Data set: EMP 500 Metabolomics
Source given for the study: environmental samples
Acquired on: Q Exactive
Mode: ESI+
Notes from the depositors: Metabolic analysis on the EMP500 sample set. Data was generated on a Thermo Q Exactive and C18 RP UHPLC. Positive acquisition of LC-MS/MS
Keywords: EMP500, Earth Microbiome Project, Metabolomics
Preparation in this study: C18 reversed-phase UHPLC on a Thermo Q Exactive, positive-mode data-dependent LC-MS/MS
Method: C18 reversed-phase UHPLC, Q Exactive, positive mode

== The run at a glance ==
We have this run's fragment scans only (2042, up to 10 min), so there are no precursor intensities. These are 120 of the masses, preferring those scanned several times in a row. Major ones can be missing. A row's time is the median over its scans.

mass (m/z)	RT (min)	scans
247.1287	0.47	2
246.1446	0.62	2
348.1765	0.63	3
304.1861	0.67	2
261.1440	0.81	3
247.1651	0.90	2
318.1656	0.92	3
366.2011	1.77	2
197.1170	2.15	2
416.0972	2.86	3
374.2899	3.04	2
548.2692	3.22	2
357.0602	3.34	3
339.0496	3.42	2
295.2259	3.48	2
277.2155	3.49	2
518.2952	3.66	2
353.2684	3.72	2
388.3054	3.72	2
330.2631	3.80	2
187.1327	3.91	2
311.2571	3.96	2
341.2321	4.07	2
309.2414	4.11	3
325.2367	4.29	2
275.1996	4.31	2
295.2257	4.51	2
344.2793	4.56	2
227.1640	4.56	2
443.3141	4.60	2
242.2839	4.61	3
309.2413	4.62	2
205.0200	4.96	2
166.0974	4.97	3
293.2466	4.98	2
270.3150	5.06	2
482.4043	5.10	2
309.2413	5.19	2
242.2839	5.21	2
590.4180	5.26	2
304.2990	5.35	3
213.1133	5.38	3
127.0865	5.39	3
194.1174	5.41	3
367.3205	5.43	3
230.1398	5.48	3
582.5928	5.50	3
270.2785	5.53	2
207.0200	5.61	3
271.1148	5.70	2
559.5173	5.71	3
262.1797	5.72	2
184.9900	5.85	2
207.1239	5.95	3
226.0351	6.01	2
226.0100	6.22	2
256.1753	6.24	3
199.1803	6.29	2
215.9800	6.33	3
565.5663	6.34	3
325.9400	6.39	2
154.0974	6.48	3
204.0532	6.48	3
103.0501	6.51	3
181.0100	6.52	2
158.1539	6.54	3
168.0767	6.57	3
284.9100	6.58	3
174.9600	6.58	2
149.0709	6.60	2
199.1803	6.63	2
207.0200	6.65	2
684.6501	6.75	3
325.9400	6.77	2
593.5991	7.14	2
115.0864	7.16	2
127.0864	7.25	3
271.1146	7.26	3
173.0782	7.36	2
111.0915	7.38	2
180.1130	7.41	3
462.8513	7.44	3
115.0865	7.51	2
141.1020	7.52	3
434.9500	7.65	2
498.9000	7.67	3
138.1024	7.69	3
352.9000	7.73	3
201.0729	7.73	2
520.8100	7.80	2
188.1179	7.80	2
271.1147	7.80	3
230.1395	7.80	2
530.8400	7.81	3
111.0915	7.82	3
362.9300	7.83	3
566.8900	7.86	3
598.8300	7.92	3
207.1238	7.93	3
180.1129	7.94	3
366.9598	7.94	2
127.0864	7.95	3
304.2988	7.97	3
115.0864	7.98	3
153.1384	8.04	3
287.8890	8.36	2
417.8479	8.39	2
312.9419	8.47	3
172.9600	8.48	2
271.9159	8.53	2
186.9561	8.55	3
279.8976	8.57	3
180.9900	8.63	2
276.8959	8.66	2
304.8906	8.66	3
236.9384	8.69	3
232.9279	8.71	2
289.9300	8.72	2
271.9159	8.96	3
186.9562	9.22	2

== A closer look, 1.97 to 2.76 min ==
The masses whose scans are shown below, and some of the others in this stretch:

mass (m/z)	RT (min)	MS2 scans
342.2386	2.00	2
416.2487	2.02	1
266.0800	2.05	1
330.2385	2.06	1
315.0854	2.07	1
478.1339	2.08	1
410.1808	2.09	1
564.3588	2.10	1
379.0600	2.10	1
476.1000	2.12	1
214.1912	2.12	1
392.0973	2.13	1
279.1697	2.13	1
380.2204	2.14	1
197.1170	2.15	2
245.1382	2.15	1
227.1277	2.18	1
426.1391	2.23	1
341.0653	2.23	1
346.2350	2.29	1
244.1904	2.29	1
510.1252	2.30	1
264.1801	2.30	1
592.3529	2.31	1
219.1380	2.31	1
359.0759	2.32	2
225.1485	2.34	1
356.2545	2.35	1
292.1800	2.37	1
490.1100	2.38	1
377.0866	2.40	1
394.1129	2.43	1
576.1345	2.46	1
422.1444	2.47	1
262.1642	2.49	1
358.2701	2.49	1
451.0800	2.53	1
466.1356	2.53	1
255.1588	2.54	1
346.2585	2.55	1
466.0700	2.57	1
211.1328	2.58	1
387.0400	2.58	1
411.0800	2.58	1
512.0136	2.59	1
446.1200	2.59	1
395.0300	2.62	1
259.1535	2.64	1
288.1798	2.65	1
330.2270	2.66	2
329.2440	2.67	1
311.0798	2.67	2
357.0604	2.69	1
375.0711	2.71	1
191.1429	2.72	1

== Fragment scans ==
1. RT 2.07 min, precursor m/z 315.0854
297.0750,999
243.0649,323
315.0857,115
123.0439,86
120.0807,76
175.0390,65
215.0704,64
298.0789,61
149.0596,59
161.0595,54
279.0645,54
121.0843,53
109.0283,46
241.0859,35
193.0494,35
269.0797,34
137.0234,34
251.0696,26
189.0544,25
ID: Composition C17H15O6+; not identified further. (p = 0.99).
Peak formulas, by exact mass: m/z 315.0857 C17H15O6+ precursor; m/z 297.0750 C17H13O5+ (loss of H2O); m/z 279.0645 C17H11O4+ (loss of 2 H2O); m/z 243.0649 C14H11O4+ (loss of C3H4O2); m/z 215.0704 C13H11O3+; m/z 175.0390 C10H7O3+; m/z 161.0595 C10H9O2+; m/z 149.0596 C9H9O2+; m/z 123.0439 C7H7O2+; m/z 109.0283 C6H5O2+

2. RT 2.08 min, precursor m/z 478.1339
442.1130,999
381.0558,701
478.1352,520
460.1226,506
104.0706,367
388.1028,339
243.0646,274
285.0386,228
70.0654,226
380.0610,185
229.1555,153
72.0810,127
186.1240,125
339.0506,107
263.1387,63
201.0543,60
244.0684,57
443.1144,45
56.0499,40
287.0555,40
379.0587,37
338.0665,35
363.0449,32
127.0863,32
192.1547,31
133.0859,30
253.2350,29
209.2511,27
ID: Precursor loses H2O to 460.1226, 2 H2O to 442.1130. Small ions: 104.0706 C4H10NO2+, 72.0810 C4H10N+, 70.0654 C4H8N+.

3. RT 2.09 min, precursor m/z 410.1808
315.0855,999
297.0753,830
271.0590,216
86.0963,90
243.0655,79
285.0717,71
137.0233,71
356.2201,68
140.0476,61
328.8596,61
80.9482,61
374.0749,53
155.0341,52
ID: Small ions: 86.0963 C5H12N+.

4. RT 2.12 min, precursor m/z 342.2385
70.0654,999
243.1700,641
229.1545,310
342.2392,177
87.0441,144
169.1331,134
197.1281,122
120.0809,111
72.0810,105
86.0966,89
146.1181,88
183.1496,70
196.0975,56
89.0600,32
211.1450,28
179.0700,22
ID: C17H32N3O4+; most likely C17H31N3O4 as [M+H]+. No structure assigned. (p = 0.98).
Peak formulas, by exact mass: m/z 342.2392 C17H32N3O4+ precursor; m/z 243.1700 C12H23N2O3+ (loss of C5H9NO); m/z 229.1545 C11H21N2O3+; m/z 197.1281 C10H17N2O2+; m/z 196.0975 C10H14NO3+; m/z 183.1496 C10H19N2O+; m/z 169.1331 C9H17N2O+; m/z 146.1181 C7H16NO2+; m/z 120.0809 C8H10N+; m/z 87.0441 C4H7O2+; m/z 86.0966 C5H12N+; m/z 72.0810 C4H10N+; m/z 70.0654 C4H8N+

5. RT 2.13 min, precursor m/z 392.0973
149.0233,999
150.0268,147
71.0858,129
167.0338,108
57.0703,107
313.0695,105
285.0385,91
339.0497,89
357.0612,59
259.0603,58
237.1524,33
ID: Small ions: 71.0858 C5H11+, 57.0703 C4H9+.

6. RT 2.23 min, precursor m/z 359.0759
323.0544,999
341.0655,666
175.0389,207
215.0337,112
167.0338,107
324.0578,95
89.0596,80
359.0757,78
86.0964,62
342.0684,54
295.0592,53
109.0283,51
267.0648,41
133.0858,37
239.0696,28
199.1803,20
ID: Composition C18H15O8+; not identified further. (p = 0.95).
Peak formulas, by exact mass: m/z 359.0757 C18H15O8+ precursor; m/z 341.0655 C18H13O7+ (loss of H2O); m/z 323.0544 C18H11O6+ (loss of 2 H2O); m/z 295.0592 C17H11O5+ (loss of CH2O2 + H2O); m/z 267.0648 C16H11O4+ (loss of C2H4O4); m/z 215.0337 C12H7O4+; m/z 175.0389 C10H7O3+; m/z 167.0338 C8H7O4+; m/z 109.0283 C6H5O2+

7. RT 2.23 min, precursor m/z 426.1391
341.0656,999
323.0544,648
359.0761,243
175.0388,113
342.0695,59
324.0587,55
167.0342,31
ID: C19H24NO10+; most likely C19H20O10 as [M+NH4]+. No structure assigned. (p = 0.97).
Peak formulas, by exact mass: m/z 359.0761 C18H15O8+; m/z 341.0656 C18H13O7+; m/z 323.0544 C18H11O6+; m/z 175.0388 C10H7O3+
Structure candidates for C19H20O10 [M+NH4]+, most likely first: Flavimycin B, COCc1c(O)c(O)c(O)c2c1COC2C1OC(O)c2c(C)c(O)c(O)c(O)c21 (36%); none of these (64%)

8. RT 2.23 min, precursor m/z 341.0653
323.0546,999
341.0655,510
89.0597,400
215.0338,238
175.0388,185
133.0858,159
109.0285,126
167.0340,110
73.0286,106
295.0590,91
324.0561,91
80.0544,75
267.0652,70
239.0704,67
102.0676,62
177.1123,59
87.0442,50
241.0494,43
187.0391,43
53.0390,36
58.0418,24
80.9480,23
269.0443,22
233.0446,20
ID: Composition C18H13O7+; not identified further. (p = 1.00).
Peak formulas, by exact mass: m/z 341.0655 C18H13O7+ precursor; m/z 323.0546 C18H11O6+ (loss of H2O); m/z 295.0590 C17H11O5+ (loss of CH2O2); m/z 267.0652 C16H11O4+ (loss of C2H2O3); m/z 241.0494 C14H9O4+; m/z 239.0704 C15H11O3+; m/z 215.0338 C12H7O4+; m/z 187.0391 C11H7O3+; m/z 175.0388 C10H7O3+; m/z 167.0340 C8H7O4+; m/z 109.0285 C6H5O2+; m/z 73.0286 C3H5O2+

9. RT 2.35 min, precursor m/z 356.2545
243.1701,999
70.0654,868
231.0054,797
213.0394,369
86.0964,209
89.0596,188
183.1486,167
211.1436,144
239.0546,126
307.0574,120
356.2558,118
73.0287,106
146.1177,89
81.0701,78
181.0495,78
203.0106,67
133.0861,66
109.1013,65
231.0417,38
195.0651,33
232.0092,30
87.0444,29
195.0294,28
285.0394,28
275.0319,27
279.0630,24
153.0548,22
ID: C18H34N3O4+; most likely C18H33N3O4 as [M+H]+. No structure assigned. (p = 0.90).
Peak formulas, by exact mass: m/z 356.2558 C18H34N3O4+ precursor; m/z 243.1701 C12H23N2O3+; m/z 211.1436 C11H19N2O2+; m/z 183.1486 C10H19N2O+; m/z 181.0495 C9H9O4+; m/z 146.1177 C7H16NO2+; m/z 109.1013 C8H13+; m/z 86.0964 C5H12N+; m/z 81.0701 C6H9+; m/z 73.0287 C3H5O2+; m/z 70.0654 C4H8N+
Structure candidates for C18H33N3O4 [M+H]+, most likely first: CCC(C)C(N)C(=O)N1CCCC1C(=O)NC(C(=O)OC)C(C)CC (in silico) (8%); CCC(C)C(N)C(=O)N1CCCC1C(=O)NC(CC(C)C)C(=O)OC (in silico) (4%); none of these (88%)

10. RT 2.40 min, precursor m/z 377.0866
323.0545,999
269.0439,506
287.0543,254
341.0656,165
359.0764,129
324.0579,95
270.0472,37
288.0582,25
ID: [M+H]+ of C18H16O9; best candidate, uncertain: Conprotocetraric acid, Cc1cc(O)c(CO)c2c1C(=O)Oc1c(CO)c(O)c(C(=O)O)c(C)c1O2. (p = 0.69). Likely class: Depsides and depsidones.
Peak formulas, by exact mass: m/z 359.0764 C18H15O8+ (loss of H2O); m/z 341.0656 C18H13O7+ (loss of 2 H2O); m/z 323.0545 C18H11O6+ (loss of 3 H2O); m/z 287.0543 C15H11O6+ (loss of C3H6O3); m/z 269.0439 C15H9O5+
Structure candidates for C18H16O9 [M+H]+, most likely first: Conprotocetraric acid, Cc1cc(O)c(CO)c2c1C(=O)Oc1c(CO)c(O)c(C(=O)O)c(C)c1O2 (69%); none of these (31%)

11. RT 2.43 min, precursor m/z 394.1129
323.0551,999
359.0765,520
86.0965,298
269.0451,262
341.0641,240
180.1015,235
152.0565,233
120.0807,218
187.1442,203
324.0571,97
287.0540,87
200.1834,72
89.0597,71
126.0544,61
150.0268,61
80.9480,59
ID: Elutes with scan 10, and the two masses fit one molecule, C18H16O9, as [M+H]+ there and [M+NH4]+ here. That would make the ion C18H20NO9+.
Peak formulas, by exact mass: m/z 359.0765 C18H15O8+ (loss of H2O + NH3); m/z 341.0641 C18H13O7+ (loss of 2 H2O + NH3); m/z 323.0551 C18H11O6+; m/z 287.0540 C15H11O6+; m/z 269.0451 C15H9O5+; m/z 180.1015 C10H14NO2+; m/z 89.0597 C4H9O2+

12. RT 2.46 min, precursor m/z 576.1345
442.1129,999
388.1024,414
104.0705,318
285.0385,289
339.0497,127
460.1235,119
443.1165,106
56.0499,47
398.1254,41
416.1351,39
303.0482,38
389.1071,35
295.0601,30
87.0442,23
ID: Small ions: 104.0705 C4H10NO2+. Candidate ion formulas, none certain: C26H26NO14+, score 0.46.

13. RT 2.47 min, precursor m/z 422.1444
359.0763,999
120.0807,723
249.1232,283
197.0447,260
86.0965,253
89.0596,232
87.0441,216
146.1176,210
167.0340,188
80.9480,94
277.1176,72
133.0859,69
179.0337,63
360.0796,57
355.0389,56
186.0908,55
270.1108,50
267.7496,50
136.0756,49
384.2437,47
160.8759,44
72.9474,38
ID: Small ions: 120.0807 C8H10N+, 89.0596 C4H9O2+, 87.0441 C4H7O2+, 86.0965 C5H12N+.

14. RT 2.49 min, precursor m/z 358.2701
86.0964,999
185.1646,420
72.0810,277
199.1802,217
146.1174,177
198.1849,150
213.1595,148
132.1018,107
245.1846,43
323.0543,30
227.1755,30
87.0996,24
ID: C18H36N3O4+; most likely C18H35N3O4 as [M+H]+. No structure assigned. (p = 0.97). Likely class: Polypeptides.
Peak formulas, by exact mass: m/z 245.1846 C12H25N2O3+; m/z 213.1595 C11H21N2O2+; m/z 199.1802 C11H23N2O+; m/z 198.1849 C12H24NO+; m/z 185.1646 C10H21N2O+; m/z 146.1174 C7H16NO2+; m/z 132.1018 C6H14NO2+; m/z 86.0964 C5H12N+; m/z 72.0810 C4H10N+

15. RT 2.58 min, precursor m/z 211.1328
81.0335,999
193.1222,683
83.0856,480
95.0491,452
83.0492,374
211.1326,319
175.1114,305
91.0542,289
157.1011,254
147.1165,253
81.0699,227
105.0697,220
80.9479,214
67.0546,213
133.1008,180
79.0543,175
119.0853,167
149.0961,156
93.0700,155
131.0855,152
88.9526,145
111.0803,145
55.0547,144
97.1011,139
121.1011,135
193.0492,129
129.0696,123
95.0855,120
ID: Composition C12H19O3+; not identified further. (p = 1.00).
Peak formulas, by exact mass: m/z 211.1326 C12H19O3+ precursor; m/z 193.1222 C12H17O2+ (loss of H2O); m/z 175.1114 C12H15O+ (loss of 2 H2O); m/z 157.1011 C12H13+ (loss of 3 H2O); m/z 149.0961 C10H13O+ (loss of C2H6O2); m/z 147.1165 C11H15+ (loss of CH2O2 + H2O); m/z 133.1008 C10H13+ (loss of C2H6O3); m/z 131.0855 C10H11+; m/z 129.0696 C10H9+; m/z 121.1011 C9H13+ (loss of C3H6O3); m/z 119.0853 C9H11+ (loss of C3H8O3); m/z 111.0803 C7H11O+; m/z 105.0697 C8H9+; m/z 97.1011 C7H13+; m/z 95.0855 C7H11+; m/z 95.0491 C6H7O+; m/z 93.0700 C7H9+; m/z 91.0542 C7H7+; m/z 83.0856 C6H11+; m/z 83.0492 C5H7O+; m/z 81.0699 C6H9+; m/z 81.0335 C5H5O+; m/z 79.0543 C6H7+; m/z 67.0546 C5H7+; m/z 55.0547 C4H7+

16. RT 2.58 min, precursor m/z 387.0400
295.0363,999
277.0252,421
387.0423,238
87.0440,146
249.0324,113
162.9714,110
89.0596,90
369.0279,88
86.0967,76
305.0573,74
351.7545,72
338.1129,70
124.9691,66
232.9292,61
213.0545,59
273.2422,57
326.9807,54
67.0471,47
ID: Best ion formula, uncertain: C17H17Cl2O6+. This scan alone may not settle the call. (p = 0.70).
Peak formulas, by exact mass: m/z 387.0423 C17H17Cl2O6+ precursor; m/z 369.0279 C17H15Cl2O5+ (loss of H2O); m/z 326.9807 C14H9Cl2O5+ (loss of C3H8O); m/z 305.0573 C16H14ClO4+ (loss of CH3ClO2); m/z 295.0363 C14H12ClO5+ (loss of C3H5ClO); m/z 249.0324 C13H10ClO3+; m/z 213.0545 C13H9O3+; m/z 162.9714 C6H5Cl2O+; m/z 89.0596 C4H9O2+; m/z 87.0440 C4H7O2+

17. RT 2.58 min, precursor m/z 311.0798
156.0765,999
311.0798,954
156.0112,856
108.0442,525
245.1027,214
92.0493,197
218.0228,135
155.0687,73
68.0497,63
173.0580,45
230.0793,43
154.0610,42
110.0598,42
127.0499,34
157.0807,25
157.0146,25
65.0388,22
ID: Level 2: Sulfadimethoxine | C12H14N4O4S | [M+H]+ | COc1cc(NS(=O)(=O)c2ccc(N)cc2)nc(OC)n1 The spectrum does not separate it from Sulfadoxine (COc1ncnc(NS(=O)(=O)c2ccc(N)cc2)c1OC). Compound class: Benzenoids / Benzene and substituted derivatives.
Peak formulas, by exact mass: m/z 311.0798 C12H15N4O4S+ precursor; m/z 245.1027 C12H13N4O2+ (loss of H2O2S); m/z 218.0228 C6H8N3O4S+ (loss of C6H7N); m/z 156.0765 C6H10N3O2+; m/z 156.0112 C6H6NO2S+; m/z 154.0610 C6H8N3O2+; m/z 127.0499 C5H7N2O2+; m/z 110.0598 C6H8NO+; m/z 108.0442 C6H6NO+; m/z 92.0493 C6H6N+; m/z 68.0497 C4H6N+; m/z 65.0388 C5H5+

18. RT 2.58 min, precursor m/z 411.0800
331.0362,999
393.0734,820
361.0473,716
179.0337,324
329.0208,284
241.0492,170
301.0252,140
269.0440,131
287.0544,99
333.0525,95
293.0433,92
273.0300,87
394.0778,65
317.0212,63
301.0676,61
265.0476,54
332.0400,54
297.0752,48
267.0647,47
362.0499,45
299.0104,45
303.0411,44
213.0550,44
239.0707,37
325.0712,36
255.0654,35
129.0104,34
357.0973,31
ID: Likely metal adduct ion. (p = 0.65)

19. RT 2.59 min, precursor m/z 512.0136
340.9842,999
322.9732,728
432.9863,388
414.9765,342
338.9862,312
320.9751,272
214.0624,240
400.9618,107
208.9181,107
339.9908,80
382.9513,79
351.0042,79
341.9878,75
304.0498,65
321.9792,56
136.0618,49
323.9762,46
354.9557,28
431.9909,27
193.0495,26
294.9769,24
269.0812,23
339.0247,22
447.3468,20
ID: Likely inorganic or metal-containing ion. (p = 0.80)

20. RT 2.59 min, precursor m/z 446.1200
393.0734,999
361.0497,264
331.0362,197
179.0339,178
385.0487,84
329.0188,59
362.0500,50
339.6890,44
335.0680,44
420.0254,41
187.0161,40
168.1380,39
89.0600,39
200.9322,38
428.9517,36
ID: Candidate ion formulas, none certain: C20H25KNO8+, score 0.12.

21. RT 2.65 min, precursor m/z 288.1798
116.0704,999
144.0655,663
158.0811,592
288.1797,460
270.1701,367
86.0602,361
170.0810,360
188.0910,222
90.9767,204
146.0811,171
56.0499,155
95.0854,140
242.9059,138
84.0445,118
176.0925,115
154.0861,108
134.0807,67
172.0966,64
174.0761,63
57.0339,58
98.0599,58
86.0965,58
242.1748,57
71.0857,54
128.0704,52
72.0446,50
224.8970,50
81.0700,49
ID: Composition C14H26NO5+; not identified further. (p = 1.00).
Peak formulas, by exact mass: m/z 288.1797 C14H26NO5+ precursor; m/z 270.1701 C14H24NO4+ (loss of H2O); m/z 242.1748 C13H24NO3+ (loss of CH2O2); m/z 188.0910 C8H14NO4+; m/z 176.0925 C7H14NO4+; m/z 174.0761 C7H12NO4+; m/z 172.0966 C8H14NO3+; m/z 170.0810 C8H12NO3+; m/z 158.0811 C7H12NO3+; m/z 154.0861 C8H12NO2+; m/z 146.0811 C6H12NO3+; m/z 144.0655 C6H10NO3+; m/z 134.0807 C5H12NO3+; m/z 128.0704 C6H10NO2+; m/z 116.0704 C5H10NO2+; m/z 98.0599 C5H8NO+; m/z 95.0854 C7H11+; m/z 86.0965 C5H12N+; m/z 86.0602 C4H8NO+; m/z 84.0445 C4H6NO+; m/z 81.0700 C6H9+; m/z 72.0446 C3H6NO+; m/z 71.0857 C5H11+; m/z 57.0339 C3H5O+; m/z 56.0499 C3H6N+

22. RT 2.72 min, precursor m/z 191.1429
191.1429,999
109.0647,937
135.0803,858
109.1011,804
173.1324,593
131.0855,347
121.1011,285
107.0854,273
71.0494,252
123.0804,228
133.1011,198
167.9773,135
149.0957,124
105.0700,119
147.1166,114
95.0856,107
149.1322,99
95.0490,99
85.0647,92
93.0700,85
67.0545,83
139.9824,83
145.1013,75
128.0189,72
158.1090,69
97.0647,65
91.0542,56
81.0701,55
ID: Composition C13H19O+; not identified further. (p = 1.00).
Peak formulas, by exact mass: m/z 191.1429 C13H19O+ precursor; m/z 173.1324 C13H17+ (loss of H2O); m/z 149.1322 C11H17+ (loss of C2H2O); m/z 149.0957 C10H13O+ (loss of C3H6); m/z 147.1166 C11H15+ (loss of C2H4O); m/z 145.1013 C11H13+ (loss of C2H6O); m/z 135.0803 C9H11O+ (loss of C4H8); m/z 133.1011 C10H13+ (loss of C3H6O); m/z 131.0855 C10H11+ (loss of C3H8O); m/z 123.0804 C8H11O+ (loss of C5H8); m/z 121.1011 C9H13+ (loss of C4H6O); m/z 109.1011 C8H13+ (loss of C5H6O); m/z 109.0647 C7H9O+ (loss of C6H10); m/z 107.0854 C8H11+ (loss of C5H8O); m/z 105.0700 C8H9+ (loss of C5H10O); m/z 97.0647 C6H9O+ (loss of C7H10); m/z 95.0856 C7H11+ (loss of C6H8O); m/z 95.0490 C6H7O+ (loss of C7H12); m/z 93.0700 C7H9+ (loss of C6H10O); m/z 91.0542 C7H7+; m/z 85.0647 C5H9O+; m/z 81.0701 C6H9+; m/z 71.0494 C4H7O+; m/z 67.0545 C5H7+

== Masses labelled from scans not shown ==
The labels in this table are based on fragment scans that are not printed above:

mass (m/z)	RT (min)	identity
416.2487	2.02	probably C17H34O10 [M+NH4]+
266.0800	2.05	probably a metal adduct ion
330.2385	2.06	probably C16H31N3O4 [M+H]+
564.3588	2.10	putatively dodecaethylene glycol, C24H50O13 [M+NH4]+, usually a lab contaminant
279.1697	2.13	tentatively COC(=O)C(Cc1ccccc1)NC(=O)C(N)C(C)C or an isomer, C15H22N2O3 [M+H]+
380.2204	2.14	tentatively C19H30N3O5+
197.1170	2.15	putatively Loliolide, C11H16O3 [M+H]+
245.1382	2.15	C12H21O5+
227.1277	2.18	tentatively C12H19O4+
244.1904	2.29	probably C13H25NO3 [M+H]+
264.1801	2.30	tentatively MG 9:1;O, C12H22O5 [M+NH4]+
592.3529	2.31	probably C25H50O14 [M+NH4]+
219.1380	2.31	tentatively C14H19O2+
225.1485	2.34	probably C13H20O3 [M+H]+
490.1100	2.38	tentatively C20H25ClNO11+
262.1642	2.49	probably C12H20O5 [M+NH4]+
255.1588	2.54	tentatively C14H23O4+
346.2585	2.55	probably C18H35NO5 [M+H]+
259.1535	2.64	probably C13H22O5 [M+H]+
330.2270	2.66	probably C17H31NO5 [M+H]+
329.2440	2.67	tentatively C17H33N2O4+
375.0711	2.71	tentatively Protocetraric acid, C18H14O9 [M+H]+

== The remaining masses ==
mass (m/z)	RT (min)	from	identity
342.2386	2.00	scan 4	probably C17H31N3O4 [M+H]+
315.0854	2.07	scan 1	C17H15O6+
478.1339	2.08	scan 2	unknown
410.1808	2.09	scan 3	unknown
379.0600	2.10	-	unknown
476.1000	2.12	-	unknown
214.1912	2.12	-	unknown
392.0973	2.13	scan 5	unknown
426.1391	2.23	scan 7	probably C19H20O10 [M+NH4]+
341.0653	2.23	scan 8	C18H13O7+
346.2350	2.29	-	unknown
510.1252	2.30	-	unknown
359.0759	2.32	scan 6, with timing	probably [M+H-H2O]+ of the molecule that gives 377.0866 (tentatively Conprotocetraric acid)
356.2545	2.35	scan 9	probably C18H33N3O4 [M+H]+
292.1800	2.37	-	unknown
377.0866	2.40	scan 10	tentatively Conprotocetraric acid, C18H16O9 [M+H]+
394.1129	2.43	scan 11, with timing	probably [M+NH4]+ of the molecule that gives 377.0866 (tentatively Conprotocetraric acid)
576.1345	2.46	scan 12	unknown
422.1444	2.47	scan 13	unknown
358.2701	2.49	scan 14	probably C18H35N3O4 [M+H]+
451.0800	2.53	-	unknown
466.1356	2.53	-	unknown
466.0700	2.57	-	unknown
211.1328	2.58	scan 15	C12H19O3+
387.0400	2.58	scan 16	tentatively C17H17Cl2O6+
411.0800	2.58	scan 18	probably a metal adduct ion
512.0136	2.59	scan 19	probably an inorganic or metal-containing ion
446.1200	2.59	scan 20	unknown
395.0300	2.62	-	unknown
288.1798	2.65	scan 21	C14H26NO5+
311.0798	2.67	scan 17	putatively Sulfadimethoxine or an isomer, C12H14N4O4S [M+H]+, often an added standard
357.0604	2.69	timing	probably [M+H-H2O]+ of the molecule that gives 375.0711 (tentatively Protocetraric acid)
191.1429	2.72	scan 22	C13H19O+

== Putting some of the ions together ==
- At 2.40 min, 3 masses probably come from one molecule, tentatively Conprotocetraric acid (C18H16O9): 377.0866 [M+H]+, 394.1129 [M+NH4]+ and 359.0759 [M+H-H2O]+.
- At 2.71 min, 2 masses probably come from one molecule, tentatively Protocetraric acid (C18H14O9): 375.0711 [M+H]+ and 357.0604 [M+H-H2O]+.